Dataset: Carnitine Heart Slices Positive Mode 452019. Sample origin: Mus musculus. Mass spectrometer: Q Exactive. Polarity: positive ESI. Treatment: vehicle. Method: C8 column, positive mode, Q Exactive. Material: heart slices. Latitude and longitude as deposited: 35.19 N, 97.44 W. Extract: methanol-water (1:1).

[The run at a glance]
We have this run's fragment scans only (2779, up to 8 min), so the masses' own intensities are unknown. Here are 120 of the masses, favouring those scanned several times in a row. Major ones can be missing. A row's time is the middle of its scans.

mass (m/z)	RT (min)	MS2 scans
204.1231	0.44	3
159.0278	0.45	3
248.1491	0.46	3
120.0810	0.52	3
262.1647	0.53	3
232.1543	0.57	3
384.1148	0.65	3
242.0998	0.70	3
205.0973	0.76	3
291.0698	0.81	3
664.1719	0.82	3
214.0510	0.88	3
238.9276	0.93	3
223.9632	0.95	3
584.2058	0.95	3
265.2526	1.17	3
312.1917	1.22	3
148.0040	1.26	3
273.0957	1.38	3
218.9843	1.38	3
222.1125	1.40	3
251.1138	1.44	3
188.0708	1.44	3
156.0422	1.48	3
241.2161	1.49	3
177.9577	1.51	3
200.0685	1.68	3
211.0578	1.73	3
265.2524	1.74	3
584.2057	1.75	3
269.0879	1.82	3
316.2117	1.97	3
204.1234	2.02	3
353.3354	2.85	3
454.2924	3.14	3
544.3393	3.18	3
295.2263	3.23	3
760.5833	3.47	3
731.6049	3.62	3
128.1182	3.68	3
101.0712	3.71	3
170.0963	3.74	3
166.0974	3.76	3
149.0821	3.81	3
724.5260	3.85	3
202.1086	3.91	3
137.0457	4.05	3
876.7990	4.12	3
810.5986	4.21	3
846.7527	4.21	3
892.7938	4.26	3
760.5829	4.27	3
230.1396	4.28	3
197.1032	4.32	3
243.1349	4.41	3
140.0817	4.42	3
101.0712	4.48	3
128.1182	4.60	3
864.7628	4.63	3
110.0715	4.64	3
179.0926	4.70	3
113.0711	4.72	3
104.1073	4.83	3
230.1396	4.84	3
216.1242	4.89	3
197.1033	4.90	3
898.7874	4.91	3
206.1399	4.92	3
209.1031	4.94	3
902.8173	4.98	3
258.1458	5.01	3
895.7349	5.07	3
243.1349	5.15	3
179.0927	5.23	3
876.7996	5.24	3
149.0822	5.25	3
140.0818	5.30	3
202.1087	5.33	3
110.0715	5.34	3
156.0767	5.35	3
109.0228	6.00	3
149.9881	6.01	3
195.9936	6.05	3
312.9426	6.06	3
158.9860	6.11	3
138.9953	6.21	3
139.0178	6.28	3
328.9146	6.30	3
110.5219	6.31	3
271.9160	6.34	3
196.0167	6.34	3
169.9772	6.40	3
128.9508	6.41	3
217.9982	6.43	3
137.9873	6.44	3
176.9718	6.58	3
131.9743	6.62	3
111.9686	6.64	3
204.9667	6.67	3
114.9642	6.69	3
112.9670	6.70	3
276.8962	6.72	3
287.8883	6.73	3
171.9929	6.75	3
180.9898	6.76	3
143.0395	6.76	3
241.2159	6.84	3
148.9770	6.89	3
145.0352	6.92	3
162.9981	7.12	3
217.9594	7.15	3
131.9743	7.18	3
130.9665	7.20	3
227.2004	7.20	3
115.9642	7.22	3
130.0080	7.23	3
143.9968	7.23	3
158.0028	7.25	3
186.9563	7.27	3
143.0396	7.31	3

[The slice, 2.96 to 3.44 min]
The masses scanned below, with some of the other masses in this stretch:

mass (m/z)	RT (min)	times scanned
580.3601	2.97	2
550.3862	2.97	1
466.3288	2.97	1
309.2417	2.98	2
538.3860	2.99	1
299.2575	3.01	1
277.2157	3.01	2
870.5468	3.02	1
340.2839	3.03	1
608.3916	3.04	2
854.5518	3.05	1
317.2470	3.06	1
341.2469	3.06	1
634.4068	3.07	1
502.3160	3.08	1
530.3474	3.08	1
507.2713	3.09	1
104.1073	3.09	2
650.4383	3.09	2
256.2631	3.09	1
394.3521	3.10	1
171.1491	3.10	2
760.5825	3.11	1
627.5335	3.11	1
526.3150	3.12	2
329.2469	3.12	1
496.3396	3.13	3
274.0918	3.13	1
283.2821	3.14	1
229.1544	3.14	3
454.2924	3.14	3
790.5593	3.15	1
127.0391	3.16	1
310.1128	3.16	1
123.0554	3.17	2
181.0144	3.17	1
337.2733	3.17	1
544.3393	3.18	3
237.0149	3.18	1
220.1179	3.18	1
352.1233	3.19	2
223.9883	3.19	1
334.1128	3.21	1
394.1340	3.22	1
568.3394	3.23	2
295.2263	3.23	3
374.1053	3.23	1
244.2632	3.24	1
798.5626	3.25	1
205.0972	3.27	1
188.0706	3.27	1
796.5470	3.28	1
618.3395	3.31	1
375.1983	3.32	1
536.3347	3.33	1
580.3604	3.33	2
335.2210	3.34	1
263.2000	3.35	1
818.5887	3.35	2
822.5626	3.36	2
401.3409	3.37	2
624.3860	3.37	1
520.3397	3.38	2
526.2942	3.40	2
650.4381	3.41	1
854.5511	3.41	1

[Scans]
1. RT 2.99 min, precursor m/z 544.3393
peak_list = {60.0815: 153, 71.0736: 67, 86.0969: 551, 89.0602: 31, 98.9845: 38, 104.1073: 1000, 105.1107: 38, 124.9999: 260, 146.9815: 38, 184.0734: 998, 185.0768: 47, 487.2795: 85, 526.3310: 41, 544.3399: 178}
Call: Tentatively the lipid LPC 20:4 (C28H50NO7P, [M+H]+).
Fragment ions:
  60.0815 = C3H10N+
  86.0969 = C5H12N+
  104.1073 = C5H14NO+
  124.9999 = C2H6O4P+
  184.0734 = C5H15NO4P+
  526.3310 = C28H49NO6P+ (loss of H2O)
  544.3399 = C28H51NO7P+ precursor

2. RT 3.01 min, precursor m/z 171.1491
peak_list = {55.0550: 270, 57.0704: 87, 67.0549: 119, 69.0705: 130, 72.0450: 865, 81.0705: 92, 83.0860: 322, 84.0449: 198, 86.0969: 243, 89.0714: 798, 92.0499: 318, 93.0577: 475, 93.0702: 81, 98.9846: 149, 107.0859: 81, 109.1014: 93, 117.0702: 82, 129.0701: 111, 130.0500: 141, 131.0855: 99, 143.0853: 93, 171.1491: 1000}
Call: Likely formula C9H18N2O ([M+H]+, ion C9H19N2O+).
Fragment ions:
  55.0550 = C4H7+
  57.0704 = C4H9+
  67.0549 = C5H7+
  69.0705 = C5H9+
  72.0450 = C3H6NO+ (loss of C6H13N)
  81.0705 = C6H9+ (loss of C3H10N2O)
  83.0860 = C6H11+ (loss of C3H8N2O)
  84.0449 = C4H6NO+ (loss of C5H13N)
  86.0969 = C5H12N+ (loss of C4H7NO)
  89.0714 = C3H9N2O+ (loss of C6H10)
  92.0499 = C6H6N+
  93.0577 = C6H7N+•
  93.0702 = C7H9+
  107.0859 = C8H11+
  109.1014 = C8H13+ (loss of CH6N2O)
  171.1491 = C9H19N2O+ precursor
Candidates for C9H18N2O [M+H]+, with the chance of each:
  3-Cyclohexyl-1,1-dimethylurea, CN(C)C(=O)NC1CCCCC1 34%
  other 66%

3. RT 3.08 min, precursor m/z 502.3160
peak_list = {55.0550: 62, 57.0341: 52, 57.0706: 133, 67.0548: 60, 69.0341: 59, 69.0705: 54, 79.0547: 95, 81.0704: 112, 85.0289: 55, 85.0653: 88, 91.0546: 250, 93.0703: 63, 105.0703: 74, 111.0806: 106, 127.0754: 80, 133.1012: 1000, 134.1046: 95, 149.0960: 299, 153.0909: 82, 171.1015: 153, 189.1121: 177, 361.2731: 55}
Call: [M+NH4]+ of C29H40O6, probably CCCc1ccc(C2OC(C(O)CO)C3OC(c4ccc(CCC)cc4)OC(CCC)C3O2)cc1.
Fragment ions:
  55.0550 = C4H7+
  57.0341 = C3H5O+
  57.0706 = C4H9+
  67.0548 = C5H7+
  69.0341 = C4H5O+
  69.0705 = C5H9+
  79.0547 = C6H7+
  81.0704 = C6H9+
  85.0289 = C4H5O2+
  85.0653 = C5H9O+
  91.0546 = C7H7+ benzyl/tropylium
  93.0703 = C7H9+
  105.0703 = C8H9+
  111.0806 = C7H11O+
  127.0754 = C7H11O2+
  133.1012 = C10H13+
  149.0960 = C10H13O+
  153.0909 = C9H13O2+
  171.1015 = C9H15O3+
  189.1121 = C9H17O4+
  361.2731 = C23H37O3+
Candidates for C29H40O6 [M+NH4]+, with the chance of each:
  CCCc1ccc(C2OC(C(O)CO)C3OC(c4ccc(CCC)cc4)OC(CCC)C3O2)cc1 80%
  other 20%

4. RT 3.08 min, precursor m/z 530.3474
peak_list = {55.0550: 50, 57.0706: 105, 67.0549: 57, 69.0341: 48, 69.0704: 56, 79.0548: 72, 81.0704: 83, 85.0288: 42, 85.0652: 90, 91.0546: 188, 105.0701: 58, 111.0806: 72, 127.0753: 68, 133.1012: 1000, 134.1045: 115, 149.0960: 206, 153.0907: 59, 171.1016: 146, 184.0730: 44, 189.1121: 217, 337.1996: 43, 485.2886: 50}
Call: Likely formula C31H44O6 ([M+NH4]+, ion C31H48NO6+).
Fragment ions:
  55.0550 = C4H7+
  57.0706 = C4H9+
  67.0549 = C5H7+
  69.0341 = C4H5O+
  69.0704 = C5H9+
  79.0548 = C6H7+
  81.0704 = C6H9+
  85.0288 = C4H5O2+
  85.0652 = C5H9O+
  91.0546 = C7H7+
  105.0701 = C8H9+
  111.0806 = C7H11O+
  127.0753 = C7H11O2+
  133.1012 = C10H13+
  149.0960 = C10H13O+
  153.0907 = C9H13O2+
  171.1016 = C9H15O3+
  189.1121 = C9H17O4+

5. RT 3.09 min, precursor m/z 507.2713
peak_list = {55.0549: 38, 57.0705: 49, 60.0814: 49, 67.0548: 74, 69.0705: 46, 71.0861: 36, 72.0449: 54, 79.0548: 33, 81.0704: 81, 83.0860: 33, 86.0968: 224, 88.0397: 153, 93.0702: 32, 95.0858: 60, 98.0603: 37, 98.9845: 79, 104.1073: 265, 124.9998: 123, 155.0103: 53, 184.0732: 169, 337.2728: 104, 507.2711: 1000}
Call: Appears at about the same time as scan 3, and the two masses fit one molecule, C29H40O6, as [M+NH4]+ there and [M+Na]+ here. Without that clue: By mass alone: 104.1073 C5H14NO+, 98.0603 C5H8NO+, 95.0858 C7H11+, 93.0702 C7H9+, 88.0397 C3H6NO2+, 86.0968 C5H12N+, 83.0860 C6H11+, 81.0704 C6H9+, 79.0548 C6H7+, 72.0449 C3H6NO+, 71.0861 C5H11+, 69.0705 C5H9+, 67.0548 C5H7+, 60.0814 C3H10N+, 57.0705 C4H9+, 55.0549 C4H7+. Commonly read as 104.1073 (choline), though other structures fit.

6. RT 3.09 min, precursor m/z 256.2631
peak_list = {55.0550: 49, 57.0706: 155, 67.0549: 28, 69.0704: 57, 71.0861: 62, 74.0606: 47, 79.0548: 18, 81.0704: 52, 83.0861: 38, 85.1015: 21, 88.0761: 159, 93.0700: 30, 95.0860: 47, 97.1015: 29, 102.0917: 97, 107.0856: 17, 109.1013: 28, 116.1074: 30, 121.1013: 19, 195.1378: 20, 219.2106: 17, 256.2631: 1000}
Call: Level 3: C16H33NO | [M+H]+ | Palmitamide or isomer | C(CCCCCCCCCCC)CCCC(N)=O Shorthand FA 16:0 amide. The spectrum does not place double bonds or branches.
Fragment ions:
  55.0550 = C4H7+
  57.0706 = C4H9+
  67.0549 = C5H7+
  69.0704 = C5H9+
  71.0861 = C5H11+
  74.0606 = C3H8NO+
  81.0704 = C6H9+
  83.0861 = C6H11+
  85.1015 = C6H13+
  88.0761 = C4H10NO+
  95.0860 = C7H11+
  97.1015 = C7H13+
  102.0917 = C5H12NO+
  116.1074 = C6H14NO+
  256.2631 = C16H34NO+ precursor

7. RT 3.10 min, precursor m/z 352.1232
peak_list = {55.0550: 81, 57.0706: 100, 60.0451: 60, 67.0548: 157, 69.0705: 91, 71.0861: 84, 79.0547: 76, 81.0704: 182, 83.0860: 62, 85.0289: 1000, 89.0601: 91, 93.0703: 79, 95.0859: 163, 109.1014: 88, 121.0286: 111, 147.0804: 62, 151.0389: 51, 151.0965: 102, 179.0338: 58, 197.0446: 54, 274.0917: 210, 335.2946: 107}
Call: Composition C13H22NO10+; not identified further.
Fragment ions:
  55.0550 = C4H7+
  57.0706 = C4H9+
  60.0451 = C2H6NO+
  67.0548 = C5H7+
  69.0705 = C5H9+
  71.0861 = C5H11+
  79.0547 = C6H7+
  81.0704 = C6H9+
  83.0860 = C6H11+
  85.0289 = C4H5O2+
  89.0601 = C4H9O2+
  93.0703 = C7H9+
  95.0859 = C7H11+
  109.1014 = C8H13+
  121.0286 = C7H5O2+
  147.0804 = C10H11O+
  151.0389 = C8H7O3+
  151.0965 = C6H15O4+
  179.0338 = C9H7O4+
  274.0917 = C11H16NO7+ (loss of C2H6O3)

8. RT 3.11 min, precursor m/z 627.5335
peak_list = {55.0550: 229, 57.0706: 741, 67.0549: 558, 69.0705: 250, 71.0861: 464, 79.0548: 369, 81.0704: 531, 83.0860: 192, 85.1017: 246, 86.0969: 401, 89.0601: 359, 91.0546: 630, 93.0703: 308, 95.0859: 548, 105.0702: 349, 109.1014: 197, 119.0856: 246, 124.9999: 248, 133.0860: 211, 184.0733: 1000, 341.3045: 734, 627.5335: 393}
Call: By mass alone: 119.0856 C9H11+, 109.1014 C8H13+, 105.0702 C8H9+, 95.0859 C7H11+, 93.0703 C7H9+, 91.0546 C7H7+, 89.0601 C4H9O2+, 86.0969 C5H12N+, 85.1017 C6H13+, 83.0860 C6H11+, 81.0704 C6H9+, 79.0548 C6H7+, 71.0861 C5H11+, 69.0705 C5H9+, 67.0549 C5H7+, 57.0706 C4H9+, 55.0550 C4H7+. Commonly read as 91.0546 (benzyl or tropylium), 89.0601 (polyethylene glycol unit), though other structures fit.

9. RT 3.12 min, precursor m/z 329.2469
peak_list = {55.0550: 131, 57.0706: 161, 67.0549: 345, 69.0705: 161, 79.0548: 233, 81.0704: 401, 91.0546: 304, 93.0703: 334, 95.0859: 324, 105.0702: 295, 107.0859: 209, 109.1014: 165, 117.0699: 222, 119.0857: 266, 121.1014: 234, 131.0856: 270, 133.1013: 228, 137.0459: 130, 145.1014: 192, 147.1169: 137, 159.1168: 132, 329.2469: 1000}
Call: Composition C22H33O2+; not identified further.
Fragment ions:
  55.0550 = C4H7+
  57.0706 = C4H9+
  67.0549 = C5H7+
  69.0705 = C5H9+
  79.0548 = C6H7+
  81.0704 = C6H9+
  91.0546 = C7H7+
  93.0703 = C7H9+
  95.0859 = C7H11+
  105.0702 = C8H9+
  107.0859 = C8H11+
  109.1014 = C8H13+
  117.0699 = C9H9+
  119.0857 = C9H11+
  121.1014 = C9H13+
  131.0856 = C10H11+
  133.1013 = C10H13+
  145.1014 = C11H13+
  147.1169 = C11H15+
  159.1168 = C12H15+
  329.2469 = C22H33O2+ precursor

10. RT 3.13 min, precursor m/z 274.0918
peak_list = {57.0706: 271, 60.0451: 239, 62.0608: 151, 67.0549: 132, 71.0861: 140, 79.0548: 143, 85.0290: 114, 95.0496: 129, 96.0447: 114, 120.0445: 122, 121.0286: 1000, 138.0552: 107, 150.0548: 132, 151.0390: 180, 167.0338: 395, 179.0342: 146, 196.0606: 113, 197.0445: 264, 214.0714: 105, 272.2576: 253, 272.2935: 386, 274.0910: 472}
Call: Composition C11H16NO7+; not identified further. Possibly formed in the source.
Fragment ions:
  57.0706 = C4H9+
  60.0451 = C2H6NO+
  62.0608 = C2H8NO+
  67.0549 = C5H7+
  71.0861 = C5H11+
  79.0548 = C6H7+
  85.0290 = C4H5O2+
  95.0496 = C6H7O+
  96.0447 = C5H6NO+
  120.0445 = C7H6NO+
  121.0286 = C7H5O2+
  138.0552 = C7H8NO2+
  150.0548 = C8H8NO2+
  151.0390 = C8H7O3+
  167.0338 = C8H7O4+
  179.0342 = C9H7O4+
  196.0606 = C9H10NO4+ (loss of C2H6O3)
  197.0445 = C9H9O5+ (loss of C2H7NO2)
  214.0714 = C9H12NO5+ (loss of C2H4O2)
  274.0910 = C11H16NO7+ precursor

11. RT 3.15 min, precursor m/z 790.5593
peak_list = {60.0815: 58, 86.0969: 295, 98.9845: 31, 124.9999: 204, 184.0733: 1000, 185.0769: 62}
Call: Tentatively the lipid PC 34:2;O2 (C42H80NO10P, [M+H]+).
Fragment ions:
  60.0815 = C3H10N+
  86.0969 = C5H12N+
  124.9999 = C2H6O4P+
  184.0733 = C5H15NO4P+

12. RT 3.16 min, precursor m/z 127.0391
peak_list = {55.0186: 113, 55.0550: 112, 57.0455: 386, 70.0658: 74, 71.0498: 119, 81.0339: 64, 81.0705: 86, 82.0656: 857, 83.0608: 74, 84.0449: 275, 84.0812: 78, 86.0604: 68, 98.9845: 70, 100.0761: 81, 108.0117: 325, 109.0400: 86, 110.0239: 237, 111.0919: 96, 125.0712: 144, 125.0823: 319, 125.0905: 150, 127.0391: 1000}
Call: Composition C6H7O3+; not identified further. A better scan would help confirm this.

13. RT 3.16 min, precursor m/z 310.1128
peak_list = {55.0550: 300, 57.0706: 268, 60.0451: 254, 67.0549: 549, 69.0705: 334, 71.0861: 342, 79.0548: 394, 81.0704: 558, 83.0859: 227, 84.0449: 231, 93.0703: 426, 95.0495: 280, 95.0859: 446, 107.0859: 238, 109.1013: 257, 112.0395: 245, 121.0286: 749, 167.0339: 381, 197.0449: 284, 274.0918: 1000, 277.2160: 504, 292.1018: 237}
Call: [M+H]+ of C11H19NO9; best candidate, uncertain: N-acetylneuraminate, CC(=O)NC1C(O)CC(O)(C(=O)O)OC1C(O)C(O)CO.
Fragment ions:
  55.0550 = C4H7+
  57.0706 = C4H9+
  60.0451 = C2H6NO+
  67.0549 = C5H7+
  69.0705 = C5H9+
  71.0861 = C5H11+
  79.0548 = C6H7+
  81.0704 = C6H9+
  83.0859 = C6H11+
  84.0449 = C4H6NO+
  93.0703 = C7H9+
  95.0495 = C6H7O+
  95.0859 = C7H11+
  107.0859 = C8H11+
  109.1013 = C8H13+
  112.0395 = C5H6NO2+
  121.0286 = C7H5O2+
  167.0339 = C8H7O4+
  197.0449 = C9H9O5+
  274.0918 = C11H16NO7+ (loss of 2 H2O)
Candidates for C11H19NO9 [M+H]+, with the chance of each:
  N-acetylneuraminate, CC(=O)NC1C(O)CC(O)(C(=O)O)OC1C(O)C(O)CO 51%
  Aceneuramic acid, CC(=O)NC(C(O)CC(=O)C(=O)O)C(O)C(O)C(O)CO 11%
  CC(=O)NC(C(O)C(O)CO)C1OC(O)(C(=O)O)CC1O 9%
  CC(=O)NC1C(C(=O)O)OC(C(O)C(O)CO)C(O)C1O 4%
  CC(=O)NC1C(O)CC(O)(C(=O)O)OC(C(O)CO)C1O 3%
  other 22%

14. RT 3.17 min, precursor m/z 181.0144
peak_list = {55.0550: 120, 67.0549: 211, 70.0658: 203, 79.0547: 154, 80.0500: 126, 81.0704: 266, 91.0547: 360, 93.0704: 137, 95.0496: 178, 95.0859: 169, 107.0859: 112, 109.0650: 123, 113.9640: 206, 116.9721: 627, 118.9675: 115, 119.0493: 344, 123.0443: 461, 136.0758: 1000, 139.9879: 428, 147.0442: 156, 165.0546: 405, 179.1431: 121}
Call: Likely inorganic or metal-containing ion. A better scan would help confirm this.

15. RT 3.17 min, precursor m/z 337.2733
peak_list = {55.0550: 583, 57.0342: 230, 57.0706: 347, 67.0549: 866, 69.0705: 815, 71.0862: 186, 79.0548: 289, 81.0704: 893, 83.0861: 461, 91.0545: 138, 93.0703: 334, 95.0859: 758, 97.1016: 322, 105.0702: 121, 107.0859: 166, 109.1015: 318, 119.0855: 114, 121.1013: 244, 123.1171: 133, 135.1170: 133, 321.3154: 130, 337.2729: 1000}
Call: [M+H-H2O]+ of MG 18:2, C21H38O4.
Fragment ions:
  55.0550 = C4H7+
  57.0342 = C3H5O+
  57.0706 = C4H9+
  67.0549 = C5H7+
  69.0705 = C5H9+
  71.0862 = C5H11+
  79.0548 = C6H7+
  81.0704 = C6H9+
  83.0861 = C6H11+
  91.0545 = C7H7+
  93.0703 = C7H9+
  95.0859 = C7H11+
  97.1016 = C7H13+
  105.0702 = C8H9+
  107.0859 = C8H11+
  109.1015 = C8H13+
  119.0855 = C9H11+
  121.1013 = C9H13+
  123.1171 = C9H15+
  135.1170 = C10H15+
  337.2729 = C21H37O3+ precursor

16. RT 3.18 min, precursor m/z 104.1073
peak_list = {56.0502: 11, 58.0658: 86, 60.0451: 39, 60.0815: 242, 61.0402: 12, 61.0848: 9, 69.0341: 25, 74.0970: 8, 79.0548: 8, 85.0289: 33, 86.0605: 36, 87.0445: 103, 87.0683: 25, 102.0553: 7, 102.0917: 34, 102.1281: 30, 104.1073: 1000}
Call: Tentative composition C5H14NO+. Possibly formed in the source.
Fragment ions:
  56.0502 = C3H6N+
  58.0658 = C3H8N+ (loss of C2H6O)
  60.0451 = C2H6NO+ (loss of C3H8)
  60.0815 = C3H10N+ (loss of C2H4O)
  104.1073 = C5H14NO+ precursor

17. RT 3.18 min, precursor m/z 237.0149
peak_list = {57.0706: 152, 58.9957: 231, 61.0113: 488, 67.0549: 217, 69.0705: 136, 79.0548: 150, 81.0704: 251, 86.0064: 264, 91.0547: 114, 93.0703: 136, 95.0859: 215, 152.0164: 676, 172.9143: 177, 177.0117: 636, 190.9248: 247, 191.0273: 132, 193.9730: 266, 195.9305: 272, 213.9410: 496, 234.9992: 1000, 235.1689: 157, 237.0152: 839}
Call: Likely formula C10H8N2OS2 ([M+H]+, ion C10H9N2OS2+).

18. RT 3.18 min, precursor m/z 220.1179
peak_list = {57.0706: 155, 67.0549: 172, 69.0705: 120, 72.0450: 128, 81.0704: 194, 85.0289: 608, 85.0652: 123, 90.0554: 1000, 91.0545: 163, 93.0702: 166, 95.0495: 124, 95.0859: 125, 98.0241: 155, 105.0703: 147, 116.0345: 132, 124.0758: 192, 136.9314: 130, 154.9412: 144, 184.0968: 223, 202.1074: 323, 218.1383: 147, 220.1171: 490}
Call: [M+H]+ of C9H17NO5, probably pantothenic acid, CC(C)(CO)C(O)C(=O)NCCC(=O)O.
Fragment ions:
  57.0706 = C4H9+
  67.0549 = C5H7+
  69.0705 = C5H9+
  72.0450 = C3H6NO+
  81.0704 = C6H9+
  85.0289 = C4H5O2+
  85.0652 = C5H9O+
  90.0554 = C3H8NO2+
  91.0545 = C7H7+
  93.0702 = C7H9+
  95.0495 = C6H7O+
  95.0859 = C7H11+
  98.0241 = C4H4NO2+
  105.0703 = C8H9+
  116.0345 = C4H6NO3+
  124.0758 = C7H10NO+
  184.0968 = C9H14NO3+ (loss of 2 H2O)
  202.1074 = C9H16NO4+ (loss of H2O)
  220.1171 = C9H18NO5+ precursor
Candidates for C9H17NO5 [M+H]+, with the chance of each:
  pantothenic acid, CC(C)(CO)C(O)C(=O)NCCC(=O)O 80%
  CC(C)(CO)C(O)C(=O)OCCC(N)=O 5%
  other 15%

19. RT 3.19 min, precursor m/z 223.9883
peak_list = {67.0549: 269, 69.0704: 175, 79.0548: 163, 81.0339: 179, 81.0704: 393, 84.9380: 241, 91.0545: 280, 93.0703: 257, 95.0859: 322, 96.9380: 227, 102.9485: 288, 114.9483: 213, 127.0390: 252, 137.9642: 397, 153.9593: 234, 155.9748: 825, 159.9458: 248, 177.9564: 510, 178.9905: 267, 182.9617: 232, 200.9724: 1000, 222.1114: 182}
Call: Likely inorganic or metal-containing ion. A better scan would help confirm this.

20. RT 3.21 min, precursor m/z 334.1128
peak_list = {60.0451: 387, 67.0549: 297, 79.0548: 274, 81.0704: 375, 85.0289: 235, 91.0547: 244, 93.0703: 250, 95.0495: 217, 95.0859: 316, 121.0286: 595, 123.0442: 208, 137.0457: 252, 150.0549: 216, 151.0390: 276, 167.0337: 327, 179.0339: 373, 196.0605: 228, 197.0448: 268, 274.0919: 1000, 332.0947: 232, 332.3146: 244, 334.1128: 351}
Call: Composition C13H20NO9+; not identified further.
Fragment ions:
  60.0451 = C2H6NO+
  67.0549 = C5H7+
  79.0548 = C6H7+
  81.0704 = C6H9+
  85.0289 = C4H5O2+
  91.0547 = C7H7+
  93.0703 = C7H9+
  95.0495 = C6H7O+
  95.0859 = C7H11+
  121.0286 = C7H5O2+
  123.0442 = C7H7O2+
  137.0457 = C4H9O5+
  150.0549 = C8H8NO2+
  151.0390 = C8H7O3+
  167.0337 = C8H7O4+
  179.0339 = C9H7O4+
  196.0605 = C9H10NO4+
  197.0448 = C9H9O5+
  274.0919 = C11H16NO7+ (loss of C2H4O2)
  334.1128 = C13H20NO9+ precursor

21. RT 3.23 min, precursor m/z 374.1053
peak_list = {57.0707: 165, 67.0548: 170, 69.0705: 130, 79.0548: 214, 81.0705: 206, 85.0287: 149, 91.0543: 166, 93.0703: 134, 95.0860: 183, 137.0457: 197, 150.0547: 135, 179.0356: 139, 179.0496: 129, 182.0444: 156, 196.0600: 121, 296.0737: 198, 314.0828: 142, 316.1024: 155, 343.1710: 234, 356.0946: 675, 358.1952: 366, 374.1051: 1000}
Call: Likely formula C13H21NO10 ([M+Na]+, ion C13H21NNaO10+). Another ion of the same compound would help confirm this.
Fragment ions:
  57.0707 = C4H9+
  67.0548 = C5H7+
  69.0705 = C5H9+
  79.0548 = C6H7+
  81.0705 = C6H9+
  85.0287 = C4H5O2+
  91.0543 = C7H7+
  93.0703 = C7H9+
  95.0860 = C7H11+
  137.0457 = C4H9O5+
  150.0547 = C8H8NO2+
  179.0496 = C13H7O+
  182.0444 = C8H8NO4+
  296.0737 = C11H15NNaO7+ (loss of C2H6O3)
  356.0946 = C13H19NNaO9+ (loss of H2O)
  374.1051 = C13H21NNaO10+ precursor

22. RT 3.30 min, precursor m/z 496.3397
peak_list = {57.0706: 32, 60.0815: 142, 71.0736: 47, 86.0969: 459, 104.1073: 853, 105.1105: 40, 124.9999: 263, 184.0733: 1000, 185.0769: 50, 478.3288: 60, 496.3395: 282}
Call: LPC 16:0, C24H50NO7P, [M+H]+; lysophosphatidylcholine by its class-specific fragments.
Fragment ions:
  60.0815 = C3H10N+
  86.0969 = C5H12N+
  104.1073 = C5H14NO+
  124.9999 = C2H6O4P+
  184.0733 = C5H15NO4P+
  478.3288 = C24H49NO6P+ (loss of H2O)
  496.3395 = C24H51NO7P+ precursor

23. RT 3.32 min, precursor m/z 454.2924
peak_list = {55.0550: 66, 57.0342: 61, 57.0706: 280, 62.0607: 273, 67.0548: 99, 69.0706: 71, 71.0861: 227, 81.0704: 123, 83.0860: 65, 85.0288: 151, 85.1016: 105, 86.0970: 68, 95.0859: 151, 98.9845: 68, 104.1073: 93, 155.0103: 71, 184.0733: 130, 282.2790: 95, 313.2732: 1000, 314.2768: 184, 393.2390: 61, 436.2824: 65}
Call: Composition C21H45NO7P+; not identified further. Class: Glycerophospholipids.
Fragment ions:
  55.0550 = C4H7+
  57.0342 = C3H5O+
  57.0706 = C4H9+
  62.0607 = C2H8NO+
  67.0548 = C5H7+
  69.0706 = C5H9+
  71.0861 = C5H11+
  81.0704 = C6H9+
  83.0860 = C6H11+
  85.0288 = C4H5O2+
  85.1016 = C6H13+
  86.0970 = C5H12N+
  95.0859 = C7H11+
  98.9845 = H4O4P+
  104.1073 = C5H14NO+
  155.0103 = C3H8O5P+
  184.0733 = C5H15NO4P+
  282.2790 = C18H36NO+
  313.2732 = C19H37O3+
  436.2824 = C21H43NO6P+ (loss of H2O)

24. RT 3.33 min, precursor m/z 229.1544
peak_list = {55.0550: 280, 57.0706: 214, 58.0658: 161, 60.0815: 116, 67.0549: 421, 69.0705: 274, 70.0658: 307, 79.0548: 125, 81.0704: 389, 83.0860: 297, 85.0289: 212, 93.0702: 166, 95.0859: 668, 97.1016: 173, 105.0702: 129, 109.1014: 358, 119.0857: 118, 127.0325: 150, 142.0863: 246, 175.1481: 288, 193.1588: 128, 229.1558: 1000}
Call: Composition C11H21N2O3+; not identified further.
Fragment ions:
  55.0550 = C4H7+
  57.0706 = C4H9+
  58.0658 = C3H8N+
  60.0815 = C3H10N+
  67.0549 = C5H7+
  69.0705 = C5H9+
  70.0658 = C4H8N+
  79.0548 = C6H7+
  81.0704 = C6H9+
  83.0860 = C6H11+
  85.0289 = C4H5O2+
  93.0702 = C7H9+
  95.0859 = C7H11+
  97.1016 = C7H13+
  105.0702 = C8H9+
  109.1014 = C8H13+
  119.0857 = C9H11+
  142.0863 = C7H12NO2+ (loss of C4H9NO)
  229.1558 = C11H21N2O3+ precursor

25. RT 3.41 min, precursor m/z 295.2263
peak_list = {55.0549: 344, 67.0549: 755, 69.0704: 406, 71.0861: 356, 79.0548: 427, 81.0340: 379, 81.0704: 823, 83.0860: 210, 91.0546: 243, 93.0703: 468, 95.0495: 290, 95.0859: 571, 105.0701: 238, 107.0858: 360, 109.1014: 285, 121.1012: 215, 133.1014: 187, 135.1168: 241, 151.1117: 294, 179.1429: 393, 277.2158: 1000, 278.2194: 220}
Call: Composition C18H31O3+; not identified further.
Fragment ions:
  55.0549 = C4H7+
  67.0549 = C5H7+
  69.0704 = C5H9+
  71.0861 = C5H11+
  79.0548 = C6H7+
  81.0340 = C5H5O+
  81.0704 = C6H9+
  83.0860 = C6H11+
  91.0546 = C7H7+
  93.0703 = C7H9+
  95.0495 = C6H7O+
  95.0859 = C7H11+
  105.0701 = C8H9+
  107.0858 = C8H11+
  109.1014 = C8H13+
  121.1012 = C9H13+
  133.1014 = C10H13+
  135.1168 = C10H15+
  151.1117 = C10H15O+
  179.1429 = C12H19O+
  277.2158 = C18H29O2+ (loss of H2O)

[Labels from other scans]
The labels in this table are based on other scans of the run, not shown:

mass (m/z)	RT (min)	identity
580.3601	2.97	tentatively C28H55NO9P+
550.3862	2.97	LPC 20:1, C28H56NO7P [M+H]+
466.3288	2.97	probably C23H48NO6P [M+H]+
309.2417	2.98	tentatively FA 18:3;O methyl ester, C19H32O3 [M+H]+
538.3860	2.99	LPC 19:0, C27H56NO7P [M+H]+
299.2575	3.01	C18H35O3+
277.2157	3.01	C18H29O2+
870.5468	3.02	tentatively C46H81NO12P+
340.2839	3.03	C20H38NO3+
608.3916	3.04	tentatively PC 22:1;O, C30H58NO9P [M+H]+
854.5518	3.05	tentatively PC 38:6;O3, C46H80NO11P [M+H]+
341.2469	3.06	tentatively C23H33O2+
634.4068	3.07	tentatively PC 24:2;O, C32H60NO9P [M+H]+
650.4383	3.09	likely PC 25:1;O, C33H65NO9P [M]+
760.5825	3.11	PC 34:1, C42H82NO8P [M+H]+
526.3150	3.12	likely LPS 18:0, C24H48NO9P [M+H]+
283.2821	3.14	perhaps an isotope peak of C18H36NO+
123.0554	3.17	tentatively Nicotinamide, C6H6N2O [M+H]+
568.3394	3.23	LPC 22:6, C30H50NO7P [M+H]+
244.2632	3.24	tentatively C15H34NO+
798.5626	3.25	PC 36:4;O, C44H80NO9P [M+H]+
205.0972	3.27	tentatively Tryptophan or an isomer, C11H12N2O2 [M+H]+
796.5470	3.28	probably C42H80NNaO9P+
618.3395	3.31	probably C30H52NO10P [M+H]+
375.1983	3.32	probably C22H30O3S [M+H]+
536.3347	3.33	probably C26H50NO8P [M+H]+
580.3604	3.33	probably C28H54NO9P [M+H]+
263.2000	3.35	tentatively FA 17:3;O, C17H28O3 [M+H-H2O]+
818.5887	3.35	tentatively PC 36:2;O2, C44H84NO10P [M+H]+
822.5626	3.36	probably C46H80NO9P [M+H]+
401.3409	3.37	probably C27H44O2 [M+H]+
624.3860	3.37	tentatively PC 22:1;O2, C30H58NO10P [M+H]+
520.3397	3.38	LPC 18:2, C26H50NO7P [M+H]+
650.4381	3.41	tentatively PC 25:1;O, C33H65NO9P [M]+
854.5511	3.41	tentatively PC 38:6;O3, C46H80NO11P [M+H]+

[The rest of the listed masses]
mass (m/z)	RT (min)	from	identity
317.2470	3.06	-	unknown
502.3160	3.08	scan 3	likely CCCc1ccc(C2OC(C(O)CO)C3OC(c4ccc(CCC)cc4)OC(CCC)C3O2)cc1, C29H40O6 [M+NH4]+
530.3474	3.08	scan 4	probably C31H44O6 [M+NH4]+
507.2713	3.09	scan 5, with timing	probably [M+Na]+ of the molecule that gives 502.3160 (C29H40O6)
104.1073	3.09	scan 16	tentatively C5H14NO+
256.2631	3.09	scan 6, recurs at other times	tentatively Palmitamide or an isomer, C16H33NO [M+H]+, usually a lab contaminant (perhaps background, or a peak's tail)
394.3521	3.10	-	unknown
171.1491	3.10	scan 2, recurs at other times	probably C9H18N2O [M+H]+ (perhaps background, or a peak's tail)
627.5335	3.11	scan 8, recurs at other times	unknown (perhaps background, or a peak's tail)
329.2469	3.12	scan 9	C22H33O2+
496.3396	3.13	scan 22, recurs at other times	LPC 16:0, C24H50NO7P [M+H]+ (perhaps background, or a peak's tail)
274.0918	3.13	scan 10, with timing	probably [M+H-2H2O]+ of the molecule that gives 310.1128 (tentatively N-acetylneuraminate)
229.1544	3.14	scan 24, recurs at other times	C11H21N2O3+ (perhaps background, or a peak's tail)
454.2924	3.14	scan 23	C21H45NO7P+
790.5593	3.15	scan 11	tentatively PC 34:2;O2, C42H80NO10P [M+H]+
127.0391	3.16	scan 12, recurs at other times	probably C6H7O3+ (perhaps background, or a peak's tail)
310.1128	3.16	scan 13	tentatively N-acetylneuraminate, C11H19NO9 [M+H]+
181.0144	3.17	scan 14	probably an inorganic or metal-containing ion
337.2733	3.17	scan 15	MG 18:2, C21H38O4 [M+H-H2O]+
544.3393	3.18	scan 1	tentatively LPC 20:4, C28H50NO7P [M+H]+
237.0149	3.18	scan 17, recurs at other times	probably C10H8N2OS2 [M+H]+ (perhaps background, or a peak's tail)
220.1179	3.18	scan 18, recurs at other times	likely pantothenic acid, C9H17NO5 [M+H]+ (perhaps background, or a peak's tail)
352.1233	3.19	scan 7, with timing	probably [M+H]+ of the molecule that gives 374.1053 (C13H21NO10)
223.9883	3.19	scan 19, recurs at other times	probably an inorganic or metal-containing ion (perhaps background, or a peak's tail)
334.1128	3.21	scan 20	C13H20NO9+
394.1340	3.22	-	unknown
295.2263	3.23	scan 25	C18H31O3+
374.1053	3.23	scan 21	probably C13H21NO10 [M+Na]+
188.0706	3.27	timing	probably [M+H-NH3]+ of the molecule that gives 205.0972 (tentatively Tryptophan or an isomer)
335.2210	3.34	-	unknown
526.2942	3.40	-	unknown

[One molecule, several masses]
- At 3.08 min, 2 masses probably come from one molecule, likely CCCc1ccc(C2OC(C(O)CO)C3OC(c4ccc(CCC)cc4)OC(CCC)C3O2)cc1 (C29H40O6): 502.3160 [M+NH4]+ and 507.2713 [M+Na]+.
- At 3.16 min, 2 masses probably come from one molecule, tentatively N-acetylneuraminate (C11H19NO9): 310.1128 [M+H]+ and 274.0918 [M+H-2H2O]+.
- At 3.23 min, 2 masses probably come from one molecule, C13H21NO10: 374.1053 [M+Na]+ and 352.1233 [M+H]+.
- At 3.27 min, 2 masses probably come from one molecule, tentatively Tryptophan or an isomer (C11H12N2O2): 205.0972 [M+H]+ and 188.0706 [M+H-NH3]+.